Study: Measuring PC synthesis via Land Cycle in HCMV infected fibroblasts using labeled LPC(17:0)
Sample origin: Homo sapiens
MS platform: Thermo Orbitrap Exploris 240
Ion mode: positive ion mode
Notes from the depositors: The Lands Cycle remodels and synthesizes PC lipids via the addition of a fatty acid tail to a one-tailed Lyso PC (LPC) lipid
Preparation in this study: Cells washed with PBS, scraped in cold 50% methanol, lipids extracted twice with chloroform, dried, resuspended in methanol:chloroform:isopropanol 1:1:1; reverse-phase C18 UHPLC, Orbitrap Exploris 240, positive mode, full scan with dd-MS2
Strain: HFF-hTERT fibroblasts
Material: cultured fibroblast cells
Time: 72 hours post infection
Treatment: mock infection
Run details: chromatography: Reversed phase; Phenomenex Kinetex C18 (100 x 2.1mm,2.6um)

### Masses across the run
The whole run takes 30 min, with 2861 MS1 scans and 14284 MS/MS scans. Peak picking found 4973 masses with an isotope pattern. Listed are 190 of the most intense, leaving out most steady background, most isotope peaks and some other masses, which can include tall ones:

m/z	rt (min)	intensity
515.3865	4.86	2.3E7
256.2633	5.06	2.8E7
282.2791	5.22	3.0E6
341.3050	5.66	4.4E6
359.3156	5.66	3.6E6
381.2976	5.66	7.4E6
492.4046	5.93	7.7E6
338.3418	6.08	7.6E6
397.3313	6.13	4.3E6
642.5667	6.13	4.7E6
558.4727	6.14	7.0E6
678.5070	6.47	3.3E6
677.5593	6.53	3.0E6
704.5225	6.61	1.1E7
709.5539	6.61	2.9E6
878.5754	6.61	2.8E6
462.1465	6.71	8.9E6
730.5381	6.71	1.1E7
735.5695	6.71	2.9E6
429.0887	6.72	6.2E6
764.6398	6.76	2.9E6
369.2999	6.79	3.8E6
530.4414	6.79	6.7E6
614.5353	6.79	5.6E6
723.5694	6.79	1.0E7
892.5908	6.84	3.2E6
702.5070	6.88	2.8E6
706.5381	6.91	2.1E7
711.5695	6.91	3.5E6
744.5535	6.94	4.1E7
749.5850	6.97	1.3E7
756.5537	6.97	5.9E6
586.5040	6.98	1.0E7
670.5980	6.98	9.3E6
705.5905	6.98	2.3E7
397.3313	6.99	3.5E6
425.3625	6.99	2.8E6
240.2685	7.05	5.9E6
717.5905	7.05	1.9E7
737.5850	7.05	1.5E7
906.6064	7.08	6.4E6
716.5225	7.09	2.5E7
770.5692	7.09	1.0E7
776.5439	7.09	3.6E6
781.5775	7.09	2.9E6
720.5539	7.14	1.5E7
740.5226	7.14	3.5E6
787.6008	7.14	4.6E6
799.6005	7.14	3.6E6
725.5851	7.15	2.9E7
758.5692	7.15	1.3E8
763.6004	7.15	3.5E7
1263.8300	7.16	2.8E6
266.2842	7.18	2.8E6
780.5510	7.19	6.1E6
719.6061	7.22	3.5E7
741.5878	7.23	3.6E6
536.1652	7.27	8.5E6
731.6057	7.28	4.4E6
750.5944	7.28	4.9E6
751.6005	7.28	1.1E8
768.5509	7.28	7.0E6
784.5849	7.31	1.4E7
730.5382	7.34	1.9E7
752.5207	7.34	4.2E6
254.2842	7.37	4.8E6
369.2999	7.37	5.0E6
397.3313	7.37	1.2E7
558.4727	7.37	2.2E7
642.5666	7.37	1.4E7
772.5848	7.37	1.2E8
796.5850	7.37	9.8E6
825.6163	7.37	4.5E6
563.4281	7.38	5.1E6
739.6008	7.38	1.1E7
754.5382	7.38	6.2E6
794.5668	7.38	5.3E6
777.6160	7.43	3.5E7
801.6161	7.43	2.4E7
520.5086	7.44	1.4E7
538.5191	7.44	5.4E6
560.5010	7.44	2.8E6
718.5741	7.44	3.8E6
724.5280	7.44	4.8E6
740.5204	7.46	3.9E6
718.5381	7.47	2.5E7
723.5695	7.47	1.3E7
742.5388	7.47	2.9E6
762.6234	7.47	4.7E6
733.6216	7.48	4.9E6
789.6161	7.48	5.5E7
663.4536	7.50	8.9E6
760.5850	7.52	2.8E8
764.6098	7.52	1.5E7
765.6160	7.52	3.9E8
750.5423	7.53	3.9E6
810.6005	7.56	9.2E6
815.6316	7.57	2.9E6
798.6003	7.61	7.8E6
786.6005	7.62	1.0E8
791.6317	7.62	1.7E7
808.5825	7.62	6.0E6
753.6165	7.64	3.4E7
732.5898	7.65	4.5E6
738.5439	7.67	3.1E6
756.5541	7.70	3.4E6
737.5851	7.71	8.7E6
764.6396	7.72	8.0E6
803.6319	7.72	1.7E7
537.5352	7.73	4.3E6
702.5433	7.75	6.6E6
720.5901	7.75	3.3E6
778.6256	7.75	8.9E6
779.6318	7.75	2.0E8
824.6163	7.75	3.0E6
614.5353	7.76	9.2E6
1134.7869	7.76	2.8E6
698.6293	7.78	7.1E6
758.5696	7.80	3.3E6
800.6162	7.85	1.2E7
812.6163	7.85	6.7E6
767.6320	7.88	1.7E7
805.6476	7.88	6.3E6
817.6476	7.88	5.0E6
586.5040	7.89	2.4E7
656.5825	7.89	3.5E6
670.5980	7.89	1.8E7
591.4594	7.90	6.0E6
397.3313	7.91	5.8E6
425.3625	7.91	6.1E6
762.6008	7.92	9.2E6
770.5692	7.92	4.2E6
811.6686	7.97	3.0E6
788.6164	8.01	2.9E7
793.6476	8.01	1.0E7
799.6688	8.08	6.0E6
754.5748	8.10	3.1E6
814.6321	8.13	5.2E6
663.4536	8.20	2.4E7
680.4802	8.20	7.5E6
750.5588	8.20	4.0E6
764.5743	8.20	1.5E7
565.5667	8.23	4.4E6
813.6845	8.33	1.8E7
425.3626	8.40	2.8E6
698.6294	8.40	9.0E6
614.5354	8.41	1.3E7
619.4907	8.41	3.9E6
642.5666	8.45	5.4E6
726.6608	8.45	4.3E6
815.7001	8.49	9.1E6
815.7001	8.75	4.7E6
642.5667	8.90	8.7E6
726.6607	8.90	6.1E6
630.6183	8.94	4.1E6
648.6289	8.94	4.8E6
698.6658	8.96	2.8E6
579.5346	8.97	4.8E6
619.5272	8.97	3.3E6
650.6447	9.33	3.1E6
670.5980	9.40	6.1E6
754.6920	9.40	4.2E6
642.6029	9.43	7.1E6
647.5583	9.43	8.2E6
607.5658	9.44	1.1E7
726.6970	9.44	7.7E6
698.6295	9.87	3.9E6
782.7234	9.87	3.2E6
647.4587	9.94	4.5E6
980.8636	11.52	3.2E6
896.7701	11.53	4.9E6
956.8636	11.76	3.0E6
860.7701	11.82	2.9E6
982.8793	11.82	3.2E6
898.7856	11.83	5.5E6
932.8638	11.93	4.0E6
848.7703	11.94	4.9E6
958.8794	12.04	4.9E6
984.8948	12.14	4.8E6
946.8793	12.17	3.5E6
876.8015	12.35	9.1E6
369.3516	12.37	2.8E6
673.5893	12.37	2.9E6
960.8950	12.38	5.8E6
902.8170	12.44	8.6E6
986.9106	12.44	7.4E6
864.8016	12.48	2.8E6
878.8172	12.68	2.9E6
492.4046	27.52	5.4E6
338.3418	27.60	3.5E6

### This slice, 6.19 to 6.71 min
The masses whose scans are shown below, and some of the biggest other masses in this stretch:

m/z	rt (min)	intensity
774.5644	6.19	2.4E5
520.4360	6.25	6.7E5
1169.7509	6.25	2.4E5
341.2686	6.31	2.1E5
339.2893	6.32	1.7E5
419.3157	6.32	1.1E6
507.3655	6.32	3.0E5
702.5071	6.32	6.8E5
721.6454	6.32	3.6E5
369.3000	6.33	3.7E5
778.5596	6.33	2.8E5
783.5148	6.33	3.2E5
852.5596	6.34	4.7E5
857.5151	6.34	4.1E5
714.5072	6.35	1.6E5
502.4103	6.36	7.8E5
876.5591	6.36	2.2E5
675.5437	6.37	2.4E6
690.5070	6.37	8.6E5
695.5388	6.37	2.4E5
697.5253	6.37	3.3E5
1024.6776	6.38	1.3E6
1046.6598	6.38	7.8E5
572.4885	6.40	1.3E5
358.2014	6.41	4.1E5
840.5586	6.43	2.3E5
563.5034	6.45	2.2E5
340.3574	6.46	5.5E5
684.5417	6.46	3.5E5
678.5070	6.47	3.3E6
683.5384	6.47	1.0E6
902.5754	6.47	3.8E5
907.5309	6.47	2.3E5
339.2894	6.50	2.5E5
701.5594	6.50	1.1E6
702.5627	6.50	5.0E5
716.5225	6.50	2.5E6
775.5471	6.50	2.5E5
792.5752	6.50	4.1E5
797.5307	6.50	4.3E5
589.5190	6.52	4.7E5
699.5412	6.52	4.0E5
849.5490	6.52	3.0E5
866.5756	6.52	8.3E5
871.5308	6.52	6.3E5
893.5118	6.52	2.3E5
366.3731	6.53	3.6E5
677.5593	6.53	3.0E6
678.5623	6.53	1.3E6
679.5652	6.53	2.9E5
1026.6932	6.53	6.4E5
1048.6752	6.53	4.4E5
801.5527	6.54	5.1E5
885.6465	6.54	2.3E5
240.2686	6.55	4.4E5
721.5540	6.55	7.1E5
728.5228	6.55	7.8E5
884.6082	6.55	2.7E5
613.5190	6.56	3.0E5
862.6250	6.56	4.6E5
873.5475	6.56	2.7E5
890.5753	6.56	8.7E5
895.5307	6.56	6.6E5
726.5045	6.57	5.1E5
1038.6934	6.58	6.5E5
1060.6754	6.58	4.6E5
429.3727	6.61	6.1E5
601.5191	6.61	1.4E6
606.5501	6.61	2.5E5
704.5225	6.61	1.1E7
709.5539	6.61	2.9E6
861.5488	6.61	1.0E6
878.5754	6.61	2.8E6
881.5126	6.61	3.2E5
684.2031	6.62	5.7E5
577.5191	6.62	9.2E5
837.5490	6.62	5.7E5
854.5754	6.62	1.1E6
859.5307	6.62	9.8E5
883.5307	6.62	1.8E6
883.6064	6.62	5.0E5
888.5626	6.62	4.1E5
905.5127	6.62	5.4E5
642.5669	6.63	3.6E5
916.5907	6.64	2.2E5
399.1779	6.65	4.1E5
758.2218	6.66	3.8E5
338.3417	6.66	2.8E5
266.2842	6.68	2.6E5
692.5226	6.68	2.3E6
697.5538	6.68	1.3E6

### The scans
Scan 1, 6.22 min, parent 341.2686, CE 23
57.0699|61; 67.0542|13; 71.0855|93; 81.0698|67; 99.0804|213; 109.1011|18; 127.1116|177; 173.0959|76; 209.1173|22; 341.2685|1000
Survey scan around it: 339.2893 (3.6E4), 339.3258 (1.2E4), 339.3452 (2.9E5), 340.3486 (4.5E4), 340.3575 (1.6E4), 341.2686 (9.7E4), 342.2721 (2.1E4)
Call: Ion formula C20H37O4+; adduct and structure open. (p = 0.98).
Annotated peaks:
- 341.2685 = C20H37O4+ (precursor)
- 173.0959 = C12H13O+
- 127.1116 = C8H15O+
- 109.1011 = C8H13+
- 99.0804 = C6H11O+
- 81.0698 = C6H9+
- 71.0855 = C5H11+
- 67.0542 = C5H7+
- 57.0699 = C4H9+

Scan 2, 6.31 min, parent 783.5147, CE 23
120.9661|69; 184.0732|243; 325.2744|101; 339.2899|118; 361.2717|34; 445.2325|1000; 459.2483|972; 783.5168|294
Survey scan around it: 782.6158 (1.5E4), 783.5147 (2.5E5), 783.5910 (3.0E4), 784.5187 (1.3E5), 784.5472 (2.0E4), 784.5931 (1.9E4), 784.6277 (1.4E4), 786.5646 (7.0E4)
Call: Ion formula probably C41H77NaO10P+.
Annotated peaks:
- 783.5168 = C41H77NaO10P+ (precursor)
- 459.2483 = C21H41NaO7P+
- 445.2325 = C20H39NaO7P+
- 339.2899 = C21H39O3+
- 325.2744 = C20H37O3+

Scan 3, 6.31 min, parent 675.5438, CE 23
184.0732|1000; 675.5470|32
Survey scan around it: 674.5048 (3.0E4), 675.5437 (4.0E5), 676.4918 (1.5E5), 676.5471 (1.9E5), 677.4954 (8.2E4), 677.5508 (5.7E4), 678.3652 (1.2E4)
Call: Likely formula C37H75N2O6P ([M+H]+, ion C37H76N2O6P+). A better scan would help confirm this. (p = 0.84).
Annotated peaks:
- 675.5470 = C37H76N2O6P+ (precursor)
- 184.0732 = C5H15NO4P+

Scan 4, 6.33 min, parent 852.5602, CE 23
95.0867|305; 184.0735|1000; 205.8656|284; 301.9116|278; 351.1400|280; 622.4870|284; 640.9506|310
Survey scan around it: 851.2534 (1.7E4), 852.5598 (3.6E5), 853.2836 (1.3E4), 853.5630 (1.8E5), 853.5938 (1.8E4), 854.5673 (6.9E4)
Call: Ion formula probably C43H83NO13P+.

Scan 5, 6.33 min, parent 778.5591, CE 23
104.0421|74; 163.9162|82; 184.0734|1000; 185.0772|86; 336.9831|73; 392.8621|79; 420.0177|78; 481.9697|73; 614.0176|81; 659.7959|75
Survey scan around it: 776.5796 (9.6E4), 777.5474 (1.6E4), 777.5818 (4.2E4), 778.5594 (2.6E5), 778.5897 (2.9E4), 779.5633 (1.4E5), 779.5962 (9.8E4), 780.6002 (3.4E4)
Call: Tentatively the lipid PS 35:0 (C41H80NO10P, [M+H]+). (p = 0.53).
Annotated peaks:
- 184.0734 = C5H15NO4P+

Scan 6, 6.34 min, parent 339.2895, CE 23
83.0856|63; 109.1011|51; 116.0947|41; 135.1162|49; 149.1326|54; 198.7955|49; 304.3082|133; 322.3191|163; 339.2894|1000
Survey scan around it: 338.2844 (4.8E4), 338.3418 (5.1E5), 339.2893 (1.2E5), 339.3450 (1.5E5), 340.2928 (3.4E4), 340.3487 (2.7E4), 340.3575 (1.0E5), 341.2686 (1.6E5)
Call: Ion formula probably C21H39O3+. A better scan would help confirm this. The spectrum may be mixed.

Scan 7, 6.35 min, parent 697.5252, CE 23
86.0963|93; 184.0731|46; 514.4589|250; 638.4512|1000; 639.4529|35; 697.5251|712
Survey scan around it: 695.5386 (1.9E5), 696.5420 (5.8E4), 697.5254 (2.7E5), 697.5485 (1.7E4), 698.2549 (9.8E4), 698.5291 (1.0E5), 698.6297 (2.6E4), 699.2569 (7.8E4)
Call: Comes out with scan 3, and together they fit one molecule, C37H75N2O6P, as [M+H]+ there and [M+Na]+ here. Lipid SM 32:1;O2 (C37H75N2O6P, [M+Na]+); chains and positions are not fixed. (p = 0.92).
Annotated peaks:
- 697.5251 = C37H75N2NaO6P+ (precursor)
- 638.4512 = C34H66NNaO6P+ (loss of C3H9N)
- 514.4589 = C32H61NNaO2+
- 86.0963 = C5H12N+

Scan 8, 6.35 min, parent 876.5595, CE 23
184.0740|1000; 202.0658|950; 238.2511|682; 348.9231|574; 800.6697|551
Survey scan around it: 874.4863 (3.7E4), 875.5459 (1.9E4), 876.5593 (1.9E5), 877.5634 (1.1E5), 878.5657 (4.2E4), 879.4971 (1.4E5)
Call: Tentatively the lipid PI 34:2 (C43H79O13P, [M+CH3CN+H]+). This ion alone may not settle the call. (p = 0.54).
Annotated peaks:
- 202.0658 = C15H8N+
- 184.0740 = C5H15NO4P+

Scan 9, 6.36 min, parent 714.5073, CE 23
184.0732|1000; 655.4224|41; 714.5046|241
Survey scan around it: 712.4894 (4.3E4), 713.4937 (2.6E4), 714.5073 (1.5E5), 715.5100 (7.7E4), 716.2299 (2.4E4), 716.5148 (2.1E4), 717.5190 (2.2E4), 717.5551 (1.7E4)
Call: Ion formula probably C39H73NO8P+. (p = 0.82).
Annotated peaks:
- 714.5046 = C39H73NO8P+ (precursor)
- 184.0732 = C5H15NO4P+

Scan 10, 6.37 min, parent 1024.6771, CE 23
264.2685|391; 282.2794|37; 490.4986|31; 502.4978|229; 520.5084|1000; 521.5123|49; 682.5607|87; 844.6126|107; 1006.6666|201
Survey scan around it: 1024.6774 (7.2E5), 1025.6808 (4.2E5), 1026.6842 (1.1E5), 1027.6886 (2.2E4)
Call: Ion formula C52H98NO18+; adduct and structure open. Much of the strong signal is not assigned to this ion.

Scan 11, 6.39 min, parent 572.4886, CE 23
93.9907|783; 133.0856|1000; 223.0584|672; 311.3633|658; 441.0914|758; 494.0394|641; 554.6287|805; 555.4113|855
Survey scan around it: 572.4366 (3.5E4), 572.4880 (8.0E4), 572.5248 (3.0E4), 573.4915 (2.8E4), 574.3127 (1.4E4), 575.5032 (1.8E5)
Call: Ion formula probably C33H66NO6+. Much of the strong signal is not assigned to this ion.

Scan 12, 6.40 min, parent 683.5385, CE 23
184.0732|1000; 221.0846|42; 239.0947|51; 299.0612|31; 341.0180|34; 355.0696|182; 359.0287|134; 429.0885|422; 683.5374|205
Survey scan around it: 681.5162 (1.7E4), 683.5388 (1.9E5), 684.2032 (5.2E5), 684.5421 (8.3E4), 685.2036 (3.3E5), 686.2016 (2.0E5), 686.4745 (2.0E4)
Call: Reads as siloxane background ion. (p = 0.95) The spectrum may be mixed.

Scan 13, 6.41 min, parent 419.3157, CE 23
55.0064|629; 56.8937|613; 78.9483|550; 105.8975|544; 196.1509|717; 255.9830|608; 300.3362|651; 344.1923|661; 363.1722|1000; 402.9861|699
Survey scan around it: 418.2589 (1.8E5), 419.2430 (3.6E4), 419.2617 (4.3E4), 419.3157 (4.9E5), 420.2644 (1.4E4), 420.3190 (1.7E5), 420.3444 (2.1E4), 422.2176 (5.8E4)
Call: Ion formula probably C26H43O4+. A better scan would help confirm this. Much of the strong signal is not assigned to this ion.

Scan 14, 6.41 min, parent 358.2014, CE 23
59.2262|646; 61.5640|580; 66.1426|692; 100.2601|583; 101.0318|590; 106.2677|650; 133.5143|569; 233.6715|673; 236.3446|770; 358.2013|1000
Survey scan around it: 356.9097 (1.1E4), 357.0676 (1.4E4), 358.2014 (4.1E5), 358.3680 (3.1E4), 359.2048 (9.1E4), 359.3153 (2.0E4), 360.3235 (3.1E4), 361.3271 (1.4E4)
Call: Ion formula probably C21H28NO4+. A better scan would help confirm this.

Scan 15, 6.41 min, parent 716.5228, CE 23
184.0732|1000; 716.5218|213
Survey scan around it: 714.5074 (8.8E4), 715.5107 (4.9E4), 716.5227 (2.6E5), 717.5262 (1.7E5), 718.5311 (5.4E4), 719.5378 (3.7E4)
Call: Likely formula C39H74NO8P ([M+H]+, ion C39H75NO8P+). (p = 0.89). Class: Glycerophospholipids. A better scan would help confirm this.
Annotated peaks:
- 716.5218 = C39H75NO8P+ (precursor)
- 184.0732 = C5H15NO4P+

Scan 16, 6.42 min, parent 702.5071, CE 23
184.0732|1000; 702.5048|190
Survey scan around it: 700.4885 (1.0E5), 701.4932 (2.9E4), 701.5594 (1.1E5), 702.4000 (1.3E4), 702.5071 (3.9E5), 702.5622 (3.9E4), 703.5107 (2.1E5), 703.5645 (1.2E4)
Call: Probably PC 30:2, C38H72NO8P, as [M+H]+. (p = 0.87).
Annotated peaks:
- 702.5048 = C38H73NO8P+ (precursor)
- 184.0732 = C5H15NO4P+

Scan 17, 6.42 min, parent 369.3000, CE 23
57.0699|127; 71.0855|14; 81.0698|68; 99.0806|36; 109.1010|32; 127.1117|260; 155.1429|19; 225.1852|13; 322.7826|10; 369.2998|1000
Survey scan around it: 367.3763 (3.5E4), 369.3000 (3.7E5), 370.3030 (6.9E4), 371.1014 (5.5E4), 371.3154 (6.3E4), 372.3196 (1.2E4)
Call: Ion formula C22H41O4+; adduct and structure open. May be an in-source fragment. (p = 1.00).
Annotated peaks:
- 369.2998 = C22H41O4+ (precursor)
- 225.1852 = C14H25O2+
- 155.1429 = C10H19O+
- 127.1117 = C8H15O+
- 109.1010 = C8H13+
- 99.0806 = C6H11O+
- 81.0698 = C6H9+
- 71.0855 = C5H11+
- 57.0699 = C4H9+

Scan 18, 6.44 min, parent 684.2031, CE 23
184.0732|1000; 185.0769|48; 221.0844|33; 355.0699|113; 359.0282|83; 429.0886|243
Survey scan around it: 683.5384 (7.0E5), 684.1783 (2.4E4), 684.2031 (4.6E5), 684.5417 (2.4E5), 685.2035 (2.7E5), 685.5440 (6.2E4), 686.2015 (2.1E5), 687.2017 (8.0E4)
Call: Reads as siloxane background ion. (p = 0.95) The spectrum may be mixed.

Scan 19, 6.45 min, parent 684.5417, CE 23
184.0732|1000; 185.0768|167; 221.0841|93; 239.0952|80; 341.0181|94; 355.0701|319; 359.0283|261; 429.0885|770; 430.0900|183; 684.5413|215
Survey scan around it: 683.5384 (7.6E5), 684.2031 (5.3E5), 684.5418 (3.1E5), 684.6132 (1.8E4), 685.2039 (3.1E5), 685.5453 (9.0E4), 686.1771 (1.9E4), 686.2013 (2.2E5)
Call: Reads as siloxane background ion. (p = 0.95) The spectrum may be mixed.

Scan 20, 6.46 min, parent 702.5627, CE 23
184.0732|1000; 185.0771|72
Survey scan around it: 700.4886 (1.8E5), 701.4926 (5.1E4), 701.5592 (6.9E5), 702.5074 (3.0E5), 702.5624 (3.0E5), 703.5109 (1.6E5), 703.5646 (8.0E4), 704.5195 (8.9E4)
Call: Probably SM 34:2;O2, C39H77N2O6P, as [M+H]+. What was isolated is the M+1 isotope of that ion. (p = 0.85) The spectrum may be mixed.

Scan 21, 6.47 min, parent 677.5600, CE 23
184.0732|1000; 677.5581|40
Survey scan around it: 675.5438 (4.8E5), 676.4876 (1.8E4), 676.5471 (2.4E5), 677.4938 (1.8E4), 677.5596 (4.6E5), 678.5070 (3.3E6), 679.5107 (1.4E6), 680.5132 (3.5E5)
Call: Probably SM 32:0;O2, C37H77N2O6P, as [M+H]+. (p = 0.88).
Annotated peaks:
- 677.5581 = C37H78N2O6P+ (precursor)
- 184.0732 = C5H15NO4P+

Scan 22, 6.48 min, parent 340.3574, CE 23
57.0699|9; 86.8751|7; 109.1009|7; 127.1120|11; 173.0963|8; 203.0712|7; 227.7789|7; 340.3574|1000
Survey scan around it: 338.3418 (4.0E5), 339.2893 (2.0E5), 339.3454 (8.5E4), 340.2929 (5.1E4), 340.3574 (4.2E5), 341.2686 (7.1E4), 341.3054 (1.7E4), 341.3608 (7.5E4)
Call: Ion formula probably C22H46NO+.

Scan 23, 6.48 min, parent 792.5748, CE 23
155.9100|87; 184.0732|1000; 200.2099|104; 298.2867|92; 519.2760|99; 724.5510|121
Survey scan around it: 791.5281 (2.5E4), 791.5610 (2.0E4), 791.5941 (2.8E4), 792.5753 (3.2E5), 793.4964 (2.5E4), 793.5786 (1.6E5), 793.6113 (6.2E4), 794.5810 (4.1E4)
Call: Tentatively the lipid PS 36:0 (C42H82NO10P, [M+H]+). (p = 0.53).
Annotated peaks:
- 184.0732 = C5H15NO4P+

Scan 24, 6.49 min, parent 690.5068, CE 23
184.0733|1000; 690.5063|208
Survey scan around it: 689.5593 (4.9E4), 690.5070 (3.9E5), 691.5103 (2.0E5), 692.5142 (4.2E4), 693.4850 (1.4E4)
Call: Likely formula C37H72NO8P ([M+H]+, ion C37H73NO8P+). A better scan would help confirm this. (p = 0.80).
Annotated peaks:
- 690.5063 = C37H73NO8P+ (precursor)
- 184.0733 = C5H15NO4P+

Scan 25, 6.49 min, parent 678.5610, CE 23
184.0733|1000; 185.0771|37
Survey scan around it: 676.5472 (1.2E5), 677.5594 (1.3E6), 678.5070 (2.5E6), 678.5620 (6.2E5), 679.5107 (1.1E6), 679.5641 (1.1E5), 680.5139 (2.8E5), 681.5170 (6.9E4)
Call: Probably SM 32:0;O2, C37H77N2O6P, as [M+H]+. What was isolated is the M+1 isotope of that ion. (p = 0.82) The spectrum may be mixed.

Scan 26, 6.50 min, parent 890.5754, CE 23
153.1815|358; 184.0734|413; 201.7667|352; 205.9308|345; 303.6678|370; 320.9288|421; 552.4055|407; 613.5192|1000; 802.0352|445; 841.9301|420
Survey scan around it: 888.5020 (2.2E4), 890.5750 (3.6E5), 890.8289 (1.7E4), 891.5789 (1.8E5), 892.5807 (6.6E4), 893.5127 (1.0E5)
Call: Ion formula probably C46H85NO13P+. This ion alone may not settle the call. Much of the strong signal is not assigned to this ion.

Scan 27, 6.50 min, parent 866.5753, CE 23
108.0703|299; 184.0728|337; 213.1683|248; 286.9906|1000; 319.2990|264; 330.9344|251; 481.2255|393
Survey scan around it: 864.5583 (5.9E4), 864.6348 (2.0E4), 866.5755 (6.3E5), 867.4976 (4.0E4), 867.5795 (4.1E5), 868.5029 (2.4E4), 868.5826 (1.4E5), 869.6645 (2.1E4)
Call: Ion formula probably C44H85NO13P+. This ion alone may not settle the call. (p = 0.84).
Annotated peaks:
- 319.2990 = C22H39O+
- 286.9906 = C9H5NO10+•
- 184.0728 = C5H15NO4P+

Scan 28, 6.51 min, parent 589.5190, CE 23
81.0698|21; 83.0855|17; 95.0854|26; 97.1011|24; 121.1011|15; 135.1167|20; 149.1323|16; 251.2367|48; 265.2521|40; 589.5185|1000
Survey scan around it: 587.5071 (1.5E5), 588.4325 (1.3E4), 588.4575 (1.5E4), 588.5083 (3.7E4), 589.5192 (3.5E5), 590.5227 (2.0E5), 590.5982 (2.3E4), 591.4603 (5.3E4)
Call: Ion formula C38H69O4+; adduct and structure open. (p = 0.99). Class: Glycerolipids.
Annotated peaks:
- 589.5185 = C38H69O4+ (precursor)
- 265.2521 = C18H33O+
- 251.2367 = C17H31O+
- 149.1323 = C11H17+
- 135.1167 = C10H15+
- 121.1011 = C9H13+
- 97.1011 = C7H13+
- 95.0854 = C7H11+
- 83.0855 = C6H11+
- 81.0698 = C6H9+

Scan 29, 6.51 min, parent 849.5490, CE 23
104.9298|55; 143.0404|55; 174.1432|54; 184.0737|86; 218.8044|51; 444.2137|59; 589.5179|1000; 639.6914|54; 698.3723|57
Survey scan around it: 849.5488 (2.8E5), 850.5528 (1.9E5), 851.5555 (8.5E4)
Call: Likely formula C44H81O13P ([M+H]+, ion C44H82O13P+). (p = 0.82). Class: Glycerophospholipids.
Annotated peaks:
- 589.5179 = C38H69O4+

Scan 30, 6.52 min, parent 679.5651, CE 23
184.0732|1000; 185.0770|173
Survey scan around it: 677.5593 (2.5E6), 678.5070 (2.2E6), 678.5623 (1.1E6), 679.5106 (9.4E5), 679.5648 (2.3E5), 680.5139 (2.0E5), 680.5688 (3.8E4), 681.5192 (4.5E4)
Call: Probably SM 32:0;O2, C37H77N2O6P, as [M+H]+. What was isolated is the M+2 isotope of that ion. (p = 0.74) The spectrum may be mixed.

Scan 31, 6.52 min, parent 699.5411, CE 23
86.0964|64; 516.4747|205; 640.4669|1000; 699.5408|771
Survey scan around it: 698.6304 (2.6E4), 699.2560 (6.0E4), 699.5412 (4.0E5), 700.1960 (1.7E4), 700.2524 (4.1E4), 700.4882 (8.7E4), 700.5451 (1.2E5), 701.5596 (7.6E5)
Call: Elutes with scan 21, and together they fit one molecule, C37H77N2O6P, as [M+H]+ there and [M+Na]+ here. That would make the ion C37H77N2NaO6P+.
Annotated peaks:
- 699.5408 = C37H77N2NaO6P+ (precursor)
- 640.4669 = C34H68NNaO6P+ (loss of C3H9N)
- 516.4747 = C32H63NNaO2+
- 86.0964 = C5H12N+

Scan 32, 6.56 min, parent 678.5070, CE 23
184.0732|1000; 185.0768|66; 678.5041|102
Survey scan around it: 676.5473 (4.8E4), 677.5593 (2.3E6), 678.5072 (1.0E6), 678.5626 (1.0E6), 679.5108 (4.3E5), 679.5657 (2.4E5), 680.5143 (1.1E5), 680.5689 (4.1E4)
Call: Lipid PC 28:0 (C36H72NO8P, [M+H]+); chains and positions are not fixed. (p = 1.00).
Annotated peaks:
- 678.5041 = C36H73NO8P+ (precursor)
- 184.0732 = C5H15NO4P+

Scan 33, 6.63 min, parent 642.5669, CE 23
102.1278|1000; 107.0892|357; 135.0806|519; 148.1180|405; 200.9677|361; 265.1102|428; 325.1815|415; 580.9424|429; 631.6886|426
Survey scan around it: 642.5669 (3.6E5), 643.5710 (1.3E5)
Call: Ion formula probably C38H76NO6+. A better scan would help confirm this.

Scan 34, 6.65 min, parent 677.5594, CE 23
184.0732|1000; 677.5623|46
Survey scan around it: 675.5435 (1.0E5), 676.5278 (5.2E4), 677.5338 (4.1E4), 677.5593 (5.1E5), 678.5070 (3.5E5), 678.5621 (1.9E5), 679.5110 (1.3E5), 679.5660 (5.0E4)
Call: Probably SM 32:0;O2, C37H77N2O6P, as [M+H]+. (p = 0.88).
Annotated peaks:
- 677.5623 = C37H78N2O6P+ (precursor)
- 184.0732 = C5H15NO4P+

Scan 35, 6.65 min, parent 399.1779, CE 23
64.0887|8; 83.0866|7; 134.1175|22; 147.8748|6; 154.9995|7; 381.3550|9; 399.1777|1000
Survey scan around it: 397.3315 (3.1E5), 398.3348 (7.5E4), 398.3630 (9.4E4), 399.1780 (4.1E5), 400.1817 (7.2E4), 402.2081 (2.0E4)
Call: Ion formula probably C21H28NaO6+. This ion alone may not settle the call.

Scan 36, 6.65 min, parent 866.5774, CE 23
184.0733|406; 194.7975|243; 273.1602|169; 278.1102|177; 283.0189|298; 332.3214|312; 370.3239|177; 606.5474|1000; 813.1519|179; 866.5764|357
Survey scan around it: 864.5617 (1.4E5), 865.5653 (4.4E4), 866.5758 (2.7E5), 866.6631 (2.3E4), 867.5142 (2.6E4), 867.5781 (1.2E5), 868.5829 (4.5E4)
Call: Ion formula probably C44H85NO13P+. This ion alone may not settle the call.

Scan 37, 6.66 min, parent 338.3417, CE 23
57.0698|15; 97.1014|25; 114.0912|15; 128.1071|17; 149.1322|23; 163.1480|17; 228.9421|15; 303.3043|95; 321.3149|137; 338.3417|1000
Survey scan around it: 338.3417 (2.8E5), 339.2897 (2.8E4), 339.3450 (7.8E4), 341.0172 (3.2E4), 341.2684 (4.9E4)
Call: Tentatively the lipid FA 22:1 amide (C22H43NO, [M+H]+). (p = 0.66).
Annotated peaks:
- 338.3417 = C22H44NO+ (precursor)
- 321.3149 = C22H41O+ (loss of NH3)
- 303.3043 = C22H39+ (loss of H2O + NH3)
- 163.1480 = C12H19+
- 149.1322 = C11H17+
- 128.1071 = C7H14NO+
- 114.0912 = C6H12NO+
- 97.1014 = C7H13+
- 57.0698 = C4H9+

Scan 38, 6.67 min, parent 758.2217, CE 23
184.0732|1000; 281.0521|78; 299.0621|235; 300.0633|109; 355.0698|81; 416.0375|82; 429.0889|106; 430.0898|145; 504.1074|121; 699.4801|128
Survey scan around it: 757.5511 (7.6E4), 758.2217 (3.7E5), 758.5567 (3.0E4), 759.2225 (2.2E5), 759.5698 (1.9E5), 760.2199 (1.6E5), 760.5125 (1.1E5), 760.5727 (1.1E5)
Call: Reads as siloxane background ion. (p = 0.95)

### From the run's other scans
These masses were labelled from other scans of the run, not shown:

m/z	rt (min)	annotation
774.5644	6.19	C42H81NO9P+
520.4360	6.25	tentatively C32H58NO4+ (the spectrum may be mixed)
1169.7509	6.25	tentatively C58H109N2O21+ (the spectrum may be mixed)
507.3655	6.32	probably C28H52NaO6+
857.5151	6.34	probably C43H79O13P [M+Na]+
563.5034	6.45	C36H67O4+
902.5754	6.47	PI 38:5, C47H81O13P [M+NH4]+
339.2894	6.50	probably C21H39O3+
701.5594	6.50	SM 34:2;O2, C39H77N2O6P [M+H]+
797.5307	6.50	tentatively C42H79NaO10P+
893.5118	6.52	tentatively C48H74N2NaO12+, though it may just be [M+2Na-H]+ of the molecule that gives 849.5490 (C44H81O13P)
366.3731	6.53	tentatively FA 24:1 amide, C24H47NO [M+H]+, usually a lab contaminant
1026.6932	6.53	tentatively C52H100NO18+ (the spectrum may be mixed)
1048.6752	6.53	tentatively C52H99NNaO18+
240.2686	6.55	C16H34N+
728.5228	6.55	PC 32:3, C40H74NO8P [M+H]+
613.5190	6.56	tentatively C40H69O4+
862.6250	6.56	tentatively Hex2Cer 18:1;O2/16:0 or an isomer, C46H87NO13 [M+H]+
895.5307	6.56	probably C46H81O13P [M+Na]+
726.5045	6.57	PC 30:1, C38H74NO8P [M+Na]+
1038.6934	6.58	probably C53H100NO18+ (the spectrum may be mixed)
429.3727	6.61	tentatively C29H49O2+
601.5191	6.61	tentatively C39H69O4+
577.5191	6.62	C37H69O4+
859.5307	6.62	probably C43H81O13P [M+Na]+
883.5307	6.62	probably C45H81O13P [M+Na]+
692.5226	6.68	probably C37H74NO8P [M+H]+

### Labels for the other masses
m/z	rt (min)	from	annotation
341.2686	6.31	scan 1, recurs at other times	C20H37O4+ (perhaps background, or a peak's tail)
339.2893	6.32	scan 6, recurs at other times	tentatively C21H39O3+ (the spectrum may be mixed) (perhaps background, or a peak's tail)
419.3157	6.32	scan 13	tentatively C26H43O4+ (the spectrum may be mixed)
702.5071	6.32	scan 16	likely PC 30:2, C38H72NO8P [M+H]+
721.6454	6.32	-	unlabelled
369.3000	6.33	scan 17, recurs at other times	C22H41O4+ (perhaps background, or a peak's tail)
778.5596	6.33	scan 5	tentatively PS 35:0, C41H80NO10P [M+H]+
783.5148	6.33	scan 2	tentatively C41H77NaO10P+
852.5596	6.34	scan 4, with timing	probably [M+NH4]+ of the molecule that gives 857.5151 (C43H79O13P)
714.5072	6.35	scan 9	tentatively C39H73NO8P+
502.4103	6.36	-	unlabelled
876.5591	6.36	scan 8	tentatively PI 34:2, C43H79O13P [M+CH3CN+H]+
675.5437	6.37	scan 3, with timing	probably [M+H]+ of the molecule that gives 697.5253 (SM 32:1;O2)
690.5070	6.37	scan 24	probably C37H72NO8P [M+H]+
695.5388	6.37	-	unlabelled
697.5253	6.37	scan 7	SM 32:1;O2, C37H75N2O6P [M+Na]+
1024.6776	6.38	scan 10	probably C52H98NO18+ (the spectrum may be mixed)
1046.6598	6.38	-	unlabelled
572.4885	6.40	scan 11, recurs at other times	tentatively C33H66NO6+ (the spectrum may be mixed) (perhaps background, or a peak's tail)
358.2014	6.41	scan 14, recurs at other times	tentatively C21H28NO4+ (perhaps background, or a peak's tail)
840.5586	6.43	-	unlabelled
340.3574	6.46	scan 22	tentatively C22H46NO+
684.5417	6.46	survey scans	probably an isotope peak of 683.5384
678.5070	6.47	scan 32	PC 28:0, C36H72NO8P [M+H]+
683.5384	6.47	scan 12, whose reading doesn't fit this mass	unlabelled
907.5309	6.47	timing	probably [M+Na]+ of the molecule that gives 902.5754 (PI 38:5)
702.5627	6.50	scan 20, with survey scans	probably an isotope peak of 701.5594
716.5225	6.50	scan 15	probably C39H74NO8P [M+H]+
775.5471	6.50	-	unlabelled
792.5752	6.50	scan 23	tentatively PS 36:0, C42H82NO10P [M+H]+
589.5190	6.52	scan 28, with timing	C38H69O4+, probably an in-source fragment of the molecule that gives 849.5490 (C44H81O13P)
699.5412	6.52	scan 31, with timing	probably [M+Na]+ of the molecule that gives 677.5593 (likely SM 32:0;O2)
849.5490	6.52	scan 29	probably C44H81O13P [M+H]+
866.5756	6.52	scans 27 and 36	tentatively C44H85NO13P+
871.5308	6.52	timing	probably [M+Na]+ of the molecule that gives 849.5490 (C44H81O13P)
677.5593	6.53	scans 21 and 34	likely SM 32:0;O2, C37H77N2O6P [M+H]+
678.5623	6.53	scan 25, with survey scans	probably an isotope peak of 677.5593
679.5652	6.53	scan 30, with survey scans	probably an isotope peak of 677.5593
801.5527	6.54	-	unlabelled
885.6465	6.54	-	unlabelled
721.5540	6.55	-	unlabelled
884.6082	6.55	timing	probably [M+Na]+ of the molecule that gives 862.6250 (tentatively Hex2Cer 18:1;O2/16:0 or an isomer)
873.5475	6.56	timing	probably [M+H]+ of the molecule that gives 895.5307 (C46H81O13P)
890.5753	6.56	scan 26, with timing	probably [M+NH4]+ of the molecule that gives 895.5307 (C46H81O13P)
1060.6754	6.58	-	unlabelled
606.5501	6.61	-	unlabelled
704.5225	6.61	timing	probably [M+H]+ of the molecule that gives 726.5045 (PC 30:1)
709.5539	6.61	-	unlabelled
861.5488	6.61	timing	probably [M+H]+ of the molecule that gives 883.5307 (C45H81O13P)
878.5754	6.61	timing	probably [M+NH4]+ of the molecule that gives 883.5307 (C45H81O13P)
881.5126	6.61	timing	probably [M+2Na-H]+ of the molecule that gives 859.5307 (C43H81O13P)
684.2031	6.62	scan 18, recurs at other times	probably a siloxane background ion (perhaps background, or a peak's tail)
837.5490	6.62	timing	probably [M+H]+ of the molecule that gives 859.5307 (C43H81O13P)
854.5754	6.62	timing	probably [M+NH4]+ of the molecule that gives 859.5307 (C43H81O13P)
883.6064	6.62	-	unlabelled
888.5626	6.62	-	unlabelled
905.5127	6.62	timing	probably [M+2Na-H]+ of the molecule that gives 883.5307 (C45H81O13P)
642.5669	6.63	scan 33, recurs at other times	tentatively C38H76NO6+ (perhaps background, or a peak's tail)
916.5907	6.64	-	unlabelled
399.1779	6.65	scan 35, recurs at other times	tentatively C21H28NaO6+ (perhaps background, or a peak's tail)
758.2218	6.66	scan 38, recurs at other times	probably a siloxane background ion (perhaps background, or a peak's tail)
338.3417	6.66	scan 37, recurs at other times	tentatively FA 22:1 amide, C22H43NO [M+H]+, usually a lab contaminant (perhaps background, or a peak's tail)
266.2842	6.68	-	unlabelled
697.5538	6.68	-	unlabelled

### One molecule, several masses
- At 6.34 min, 2 masses probably come from one molecule, C43H79O13P: 857.5151 [M+Na]+ and 852.5596 [M+NH4]+.
- At 6.37 min, 2 masses probably come from one molecule, SM 32:1;O2 (C37H75N2O6P): 697.5253 [M+Na]+ and 675.5437 [M+H]+.
- At 6.47 min, 2 masses probably come from one molecule, PI 38:5 (C47H81O13P): 902.5754 [M+NH4]+ and 907.5309 [M+Na]+.
- At 6.52 min, 3 masses probably come from one molecule, C44H81O13P: 849.5490 [M+H]+, 871.5308 [M+Na]+ and 589.5190 fragment.
- At 6.53 min, 2 masses probably come from one molecule, likely SM 32:0;O2 (C37H77N2O6P): 677.5593 [M+H]+ and 699.5412 [M+Na]+.
- At 6.56 min, 2 masses probably come from one molecule, tentatively Hex2Cer 18:1;O2/16:0 or an isomer (C46H87NO13): 862.6250 [M+H]+ and 884.6082 [M+Na]+.
- At 6.56 min, 3 masses probably come from one molecule, C46H81O13P: 895.5307 [M+Na]+, 873.5475 [M+H]+ and 890.5753 [M+NH4]+.
- At 6.57 min, 2 masses probably come from one molecule, PC 30:1 (C38H74NO8P): 726.5045 [M+Na]+ and 704.5225 [M+H]+.
- At 6.62 min, 4 masses probably come from one molecule, C45H81O13P: 883.5307 [M+Na]+, 861.5488 [M+H]+, 878.5754 [M+NH4]+ and 905.5127 [M+2Na-H]+.
- At 6.62 min, 4 masses probably come from one molecule, C43H81O13P: 859.5307 [M+Na]+, 837.5490 [M+H]+, 854.5754 [M+NH4]+ and 881.5126 [M+2Na-H]+.